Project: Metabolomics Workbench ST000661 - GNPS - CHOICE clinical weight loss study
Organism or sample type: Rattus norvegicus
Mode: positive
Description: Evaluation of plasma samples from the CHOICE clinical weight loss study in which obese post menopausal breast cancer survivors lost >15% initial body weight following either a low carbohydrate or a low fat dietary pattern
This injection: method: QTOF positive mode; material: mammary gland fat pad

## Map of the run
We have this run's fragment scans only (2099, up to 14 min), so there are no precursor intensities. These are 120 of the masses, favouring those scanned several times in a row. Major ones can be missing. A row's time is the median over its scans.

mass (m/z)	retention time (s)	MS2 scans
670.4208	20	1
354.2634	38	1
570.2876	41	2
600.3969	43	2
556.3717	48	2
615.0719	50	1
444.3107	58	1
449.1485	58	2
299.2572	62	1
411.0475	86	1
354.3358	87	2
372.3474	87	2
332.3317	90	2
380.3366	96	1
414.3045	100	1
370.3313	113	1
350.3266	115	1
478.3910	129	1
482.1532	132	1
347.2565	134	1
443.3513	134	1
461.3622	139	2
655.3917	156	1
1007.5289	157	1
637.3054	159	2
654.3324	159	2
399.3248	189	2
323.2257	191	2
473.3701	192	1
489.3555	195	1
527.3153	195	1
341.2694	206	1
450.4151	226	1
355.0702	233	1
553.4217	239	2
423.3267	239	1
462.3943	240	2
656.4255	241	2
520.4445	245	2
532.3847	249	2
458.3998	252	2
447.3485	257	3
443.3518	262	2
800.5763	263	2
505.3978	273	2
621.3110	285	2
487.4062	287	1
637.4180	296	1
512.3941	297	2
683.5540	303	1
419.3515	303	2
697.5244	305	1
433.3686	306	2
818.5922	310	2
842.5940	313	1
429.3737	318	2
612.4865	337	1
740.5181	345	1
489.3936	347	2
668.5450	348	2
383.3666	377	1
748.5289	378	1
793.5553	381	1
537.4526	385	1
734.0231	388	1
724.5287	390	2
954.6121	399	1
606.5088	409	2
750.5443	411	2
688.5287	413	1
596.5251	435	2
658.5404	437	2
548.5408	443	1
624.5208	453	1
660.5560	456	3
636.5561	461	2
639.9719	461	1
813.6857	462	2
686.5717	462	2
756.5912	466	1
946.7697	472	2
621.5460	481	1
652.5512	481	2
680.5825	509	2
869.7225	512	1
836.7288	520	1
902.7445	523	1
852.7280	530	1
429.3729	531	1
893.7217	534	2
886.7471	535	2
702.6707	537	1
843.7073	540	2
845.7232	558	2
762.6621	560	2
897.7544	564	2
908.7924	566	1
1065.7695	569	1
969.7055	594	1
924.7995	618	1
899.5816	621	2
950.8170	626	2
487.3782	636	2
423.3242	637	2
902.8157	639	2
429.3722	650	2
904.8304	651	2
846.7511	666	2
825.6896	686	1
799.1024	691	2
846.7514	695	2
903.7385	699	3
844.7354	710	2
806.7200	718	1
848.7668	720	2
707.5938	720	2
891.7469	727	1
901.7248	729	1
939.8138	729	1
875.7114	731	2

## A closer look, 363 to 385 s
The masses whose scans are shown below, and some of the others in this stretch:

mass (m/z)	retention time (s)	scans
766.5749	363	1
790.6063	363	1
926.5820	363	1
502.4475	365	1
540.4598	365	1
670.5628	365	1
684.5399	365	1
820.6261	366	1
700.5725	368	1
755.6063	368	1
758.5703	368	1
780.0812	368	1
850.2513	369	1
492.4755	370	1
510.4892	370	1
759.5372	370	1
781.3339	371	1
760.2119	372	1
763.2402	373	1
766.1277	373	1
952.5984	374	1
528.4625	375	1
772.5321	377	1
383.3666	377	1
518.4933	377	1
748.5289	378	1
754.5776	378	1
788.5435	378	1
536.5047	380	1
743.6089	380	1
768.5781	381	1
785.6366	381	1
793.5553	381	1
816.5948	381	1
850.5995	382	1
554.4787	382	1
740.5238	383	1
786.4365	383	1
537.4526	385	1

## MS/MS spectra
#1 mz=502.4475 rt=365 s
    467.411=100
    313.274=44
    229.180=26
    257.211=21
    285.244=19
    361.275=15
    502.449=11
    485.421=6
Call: Level 3: DG 26:0 | C29H56O5 | [M+NH4]+. Sum composition; the individual chains are not resolved.
Peak formulas, by exact mass:
  229.180 C13H25O3+
  257.211 C15H29O3+
  285.244 C17H33O3+
  313.274 C19H37O3+
  467.411 C29H55O4+ loss of H2O + NH3
  485.421 C29H57O5+ loss of NH3
  502.449 precursor

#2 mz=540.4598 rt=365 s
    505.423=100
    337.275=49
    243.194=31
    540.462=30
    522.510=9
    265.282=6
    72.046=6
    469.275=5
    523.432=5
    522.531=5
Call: [M+NH4]+ of DG 11:0_18:2, C32H58O5 (rule-based lipid annotation). Chain lengths come from the fragments; sn-positions and double-bond positions are open.
Peak formulas, by exact mass:
  337.275 C21H37O3+
  505.423 C32H57O4+ loss of H2O + NH3
  540.462 precursor

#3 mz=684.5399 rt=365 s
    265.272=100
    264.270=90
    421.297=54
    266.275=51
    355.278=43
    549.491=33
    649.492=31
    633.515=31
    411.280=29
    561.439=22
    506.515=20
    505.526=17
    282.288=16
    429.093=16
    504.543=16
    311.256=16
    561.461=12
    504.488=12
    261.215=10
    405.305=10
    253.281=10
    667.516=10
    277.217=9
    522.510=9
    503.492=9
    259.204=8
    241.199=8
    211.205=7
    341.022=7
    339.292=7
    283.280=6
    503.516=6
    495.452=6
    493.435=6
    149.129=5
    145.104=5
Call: Fragments are those of a hexosylceramide. Mass fits HexCer 18:1;O2/15:1, C39H73NO8, as [M+H]+. Double-bond positions are not determined.
Peak formulas, by exact mass:
  211.205 C14H27O+
  259.204 C18H27O+
  264.270 C18H34N+
  277.217 C18H29O2+
  339.292 C21H39O3+
  503.516 C35H67O+
  549.491 C35H65O4+
  561.439 C31H61O8+
  667.516 C39H71O8+ loss of NH3

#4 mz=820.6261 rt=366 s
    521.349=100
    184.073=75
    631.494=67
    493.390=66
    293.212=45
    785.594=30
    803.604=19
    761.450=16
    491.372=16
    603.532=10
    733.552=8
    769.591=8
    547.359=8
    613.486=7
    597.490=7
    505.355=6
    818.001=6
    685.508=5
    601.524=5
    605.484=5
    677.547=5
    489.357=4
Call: Precursor loses NH3 to 803.604, H2O + NH3 to 785.594.

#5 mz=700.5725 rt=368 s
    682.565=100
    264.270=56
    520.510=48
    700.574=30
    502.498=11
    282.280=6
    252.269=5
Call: hexosylceramide; HexCer 18:1;O2/16:0; C40H77NO8; [M+H]+.
Peak formulas, by exact mass:
  252.269 C17H34N+
  264.270 C18H34N+
  282.280 C18H36NO+
  502.498 C34H64NO+
  520.510 C34H66NO2+
  682.565 C40H76NO7+ loss of H2O
  700.574 precursor

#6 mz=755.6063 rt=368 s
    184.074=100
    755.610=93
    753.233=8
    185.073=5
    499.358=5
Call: Level 3: SM 38:3;O2 | C43H83N2O6P | [M+H]+.
Peak formulas, by exact mass:
  184.074 C5H15NO4P+
  499.358 C28H52O5P+
  755.610 precursor

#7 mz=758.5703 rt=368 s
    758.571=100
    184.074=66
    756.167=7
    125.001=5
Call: [M+H]+ of PC 34:2, C42H80NO8P (rule-based lipid annotation). Sum composition; the individual chains are not resolved.
Peak formulas, by exact mass:
  125.001 C2H6O4P+
  184.074 C5H15NO4P+
  758.571 precursor

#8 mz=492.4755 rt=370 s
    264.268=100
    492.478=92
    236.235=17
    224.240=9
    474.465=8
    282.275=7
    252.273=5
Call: Tentative composition C32H62NO2+. Another ion of the same compound would help confirm this.
Peak formulas, by exact mass:
  264.268 C18H34N+
  474.465 C32H60NO+ loss of H2O
  492.478 precursor

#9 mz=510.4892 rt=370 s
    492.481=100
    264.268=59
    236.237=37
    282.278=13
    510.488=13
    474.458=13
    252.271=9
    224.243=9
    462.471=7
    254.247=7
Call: [M+H]+ of Cer 32:1;O2, C32H63NO3 (rule-based lipid annotation). Only the total of carbons and double bonds is known.
Peak formulas, by exact mass:
  236.237 C16H30N+
  254.247 C16H32NO+
  264.268 C18H34N+
  282.278 C18H36NO+
  462.471 C31H60NO+ loss of CH4O2
  492.481 C32H62NO2+ loss of H2O
  510.488 precursor

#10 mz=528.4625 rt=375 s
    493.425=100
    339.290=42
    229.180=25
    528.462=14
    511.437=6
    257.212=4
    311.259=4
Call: DG 10:0_18:1, C31H58O5, [M+NH4]+; diacylglycerol by its class-specific fragments. Double-bond positions are not determined.
Peak formulas, by exact mass:
  229.180 C13H25O3+
  257.212 C15H29O3+
  311.259 C19H35O3+
  339.290 C21H39O3+
  493.425 C31H57O4+ loss of H2O + NH3
  511.437 C31H59O5+ loss of NH3
  528.462 precursor

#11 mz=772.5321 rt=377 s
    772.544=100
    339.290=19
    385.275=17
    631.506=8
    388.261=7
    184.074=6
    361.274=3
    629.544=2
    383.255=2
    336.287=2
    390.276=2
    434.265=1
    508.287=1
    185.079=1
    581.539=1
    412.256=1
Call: Composition C45H75NO7P+; not identified further. Likely class: Glycerophospholipids.
Peak formulas, by exact mass:
  184.074 C5H15NO4P+
  339.290 C21H39O3+
  361.274 C23H37O3+
  383.255 C18H40O6P+
  388.261 C20H39NO4P+
  390.276 C20H41NO4P+
  434.265 C21H41NO6P+

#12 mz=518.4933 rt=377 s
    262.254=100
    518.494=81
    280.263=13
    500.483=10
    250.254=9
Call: Composition C34H64NO2+; not identified further.
Peak formulas, by exact mass:
  250.254 C17H32N+
  262.254 C18H32N+
  280.263 C18H34NO+
  500.483 C34H62NO+ loss of H2O
  518.494 precursor

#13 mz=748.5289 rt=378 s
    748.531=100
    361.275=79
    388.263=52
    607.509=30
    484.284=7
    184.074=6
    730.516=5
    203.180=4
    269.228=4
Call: Composition C43H75NO7P+; not identified further. Likely class: Glycerophospholipids.
Peak formulas, by exact mass:
  184.074 C5H15NO4P+
  203.180 C15H23+
  269.228 C20H29+
  361.275 C23H37O3+
  484.284 C25H43NO6P+
  607.509 C41H67O3+
  730.516 C43H73NO6P+ loss of H2O
  748.531 precursor

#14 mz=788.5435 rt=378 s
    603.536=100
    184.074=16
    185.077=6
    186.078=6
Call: Level 3: PS 36:2 | C42H78NO10P | [M+H]+.
Peak formulas, by exact mass:
  186.078 C8H12NO4+
  603.536 C39H71O4+

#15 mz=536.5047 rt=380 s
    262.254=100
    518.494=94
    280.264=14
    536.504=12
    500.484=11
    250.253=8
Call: Ion C34H66NO3+, likely [M+H]+ of C34H65NO3; structure open. Likely class: Sphingolipids.
Peak formulas, by exact mass:
  250.253 C17H32N+
  262.254 C18H32N+
  280.264 C18H34NO+
  500.484 C34H62NO+ loss of 2 H2O
  518.494 C34H64NO2+ loss of H2O
  536.504 precursor

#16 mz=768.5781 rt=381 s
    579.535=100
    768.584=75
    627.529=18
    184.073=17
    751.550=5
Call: PG 34:0, C40H79O10P, [M+NH4]+; phosphatidylglycerol (or its isomer BMP) by its class-specific fragments. Only the total of carbons and double bonds is known.
Peak formulas, by exact mass:
  579.535 C37H71O4+
  751.550 C40H80O10P+ loss of NH3
  768.584 precursor

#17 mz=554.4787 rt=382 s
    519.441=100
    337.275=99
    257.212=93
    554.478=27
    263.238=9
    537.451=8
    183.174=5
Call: Lipid: DG 12:0_18:2 (C33H60O5, [M+NH4]+). Chain lengths come from the fragments; sn-positions and double-bond positions are open.
Peak formulas, by exact mass:
  183.174 C12H23O+
  257.212 C15H29O3+
  263.238 C18H31O+
  337.275 C21H37O3+
  519.441 C33H59O4+ loss of H2O + NH3
  537.451 C33H61O5+ loss of NH3
  554.478 precursor

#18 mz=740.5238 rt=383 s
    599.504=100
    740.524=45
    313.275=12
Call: Composition C41H75NO8P+; not identified further. Likely class: Glycerophospholipids.
Peak formulas, by exact mass:
  313.275 C19H37O3+
  599.504 C39H67O4+
  740.524 precursor

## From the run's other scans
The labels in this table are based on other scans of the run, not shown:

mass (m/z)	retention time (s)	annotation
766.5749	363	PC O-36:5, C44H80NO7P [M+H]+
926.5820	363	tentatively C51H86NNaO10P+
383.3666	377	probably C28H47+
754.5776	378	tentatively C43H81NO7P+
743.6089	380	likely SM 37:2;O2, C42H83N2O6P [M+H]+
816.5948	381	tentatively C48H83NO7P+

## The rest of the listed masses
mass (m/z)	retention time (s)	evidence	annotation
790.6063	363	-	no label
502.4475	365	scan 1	DG 26:0, C29H56O5 [M+NH4]+
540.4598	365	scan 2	DG 11:0_18:2, C32H58O5 [M+NH4]+
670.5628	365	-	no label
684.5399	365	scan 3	HexCer 18:1;O2/15:1, C39H73NO8 [M+H]+
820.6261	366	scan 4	no label
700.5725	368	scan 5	HexCer 18:1;O2/16:0, C40H77NO8 [M+H]+
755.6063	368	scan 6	SM 38:3;O2, C43H83N2O6P [M+H]+
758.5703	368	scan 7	PC 34:2, C42H80NO8P [M+H]+
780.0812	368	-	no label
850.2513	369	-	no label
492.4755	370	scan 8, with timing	probably [M+H-H2O]+ of the molecule that gives 510.4892 (Cer 32:1;O2)
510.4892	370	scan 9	Cer 32:1;O2, C32H63NO3 [M+H]+
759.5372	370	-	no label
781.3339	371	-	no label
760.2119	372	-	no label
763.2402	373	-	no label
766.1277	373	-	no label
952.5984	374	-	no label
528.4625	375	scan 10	DG 10:0_18:1, C31H58O5 [M+NH4]+
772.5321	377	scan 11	C45H75NO7P+
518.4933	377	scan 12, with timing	probably [M+H-H2O]+ of the molecule that gives 536.5047 (C34H65NO3)
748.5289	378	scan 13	C43H75NO7P+
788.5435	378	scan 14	PS 36:2, C42H78NO10P [M+H]+
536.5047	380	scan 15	probably C34H65NO3 [M+H]+
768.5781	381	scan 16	PG 34:0 or its isomer BMP, C40H79O10P [M+NH4]+
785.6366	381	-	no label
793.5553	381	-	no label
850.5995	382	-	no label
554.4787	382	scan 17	DG 12:0_18:2, C33H60O5 [M+NH4]+
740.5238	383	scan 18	C41H75NO8P+
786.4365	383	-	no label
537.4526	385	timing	probably [M+H]+ of the molecule that gives 554.4787 (DG 12:0_18:2)

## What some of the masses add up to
- At 370 s, 2 masses probably come from one molecule, Cer 32:1;O2 (C32H63NO3): 510.4892 [M+H]+ and 492.4755 [M+H-H2O]+.
- At 380 s, 2 masses probably come from one molecule, C34H65NO3: 536.5047 [M+H]+ and 518.4933 [M+H-H2O]+.
- At 382 s, 2 masses probably come from one molecule, DG 12:0_18:2 (C33H60O5): 554.4787 [M+NH4]+ and 537.4526 [M+H]+.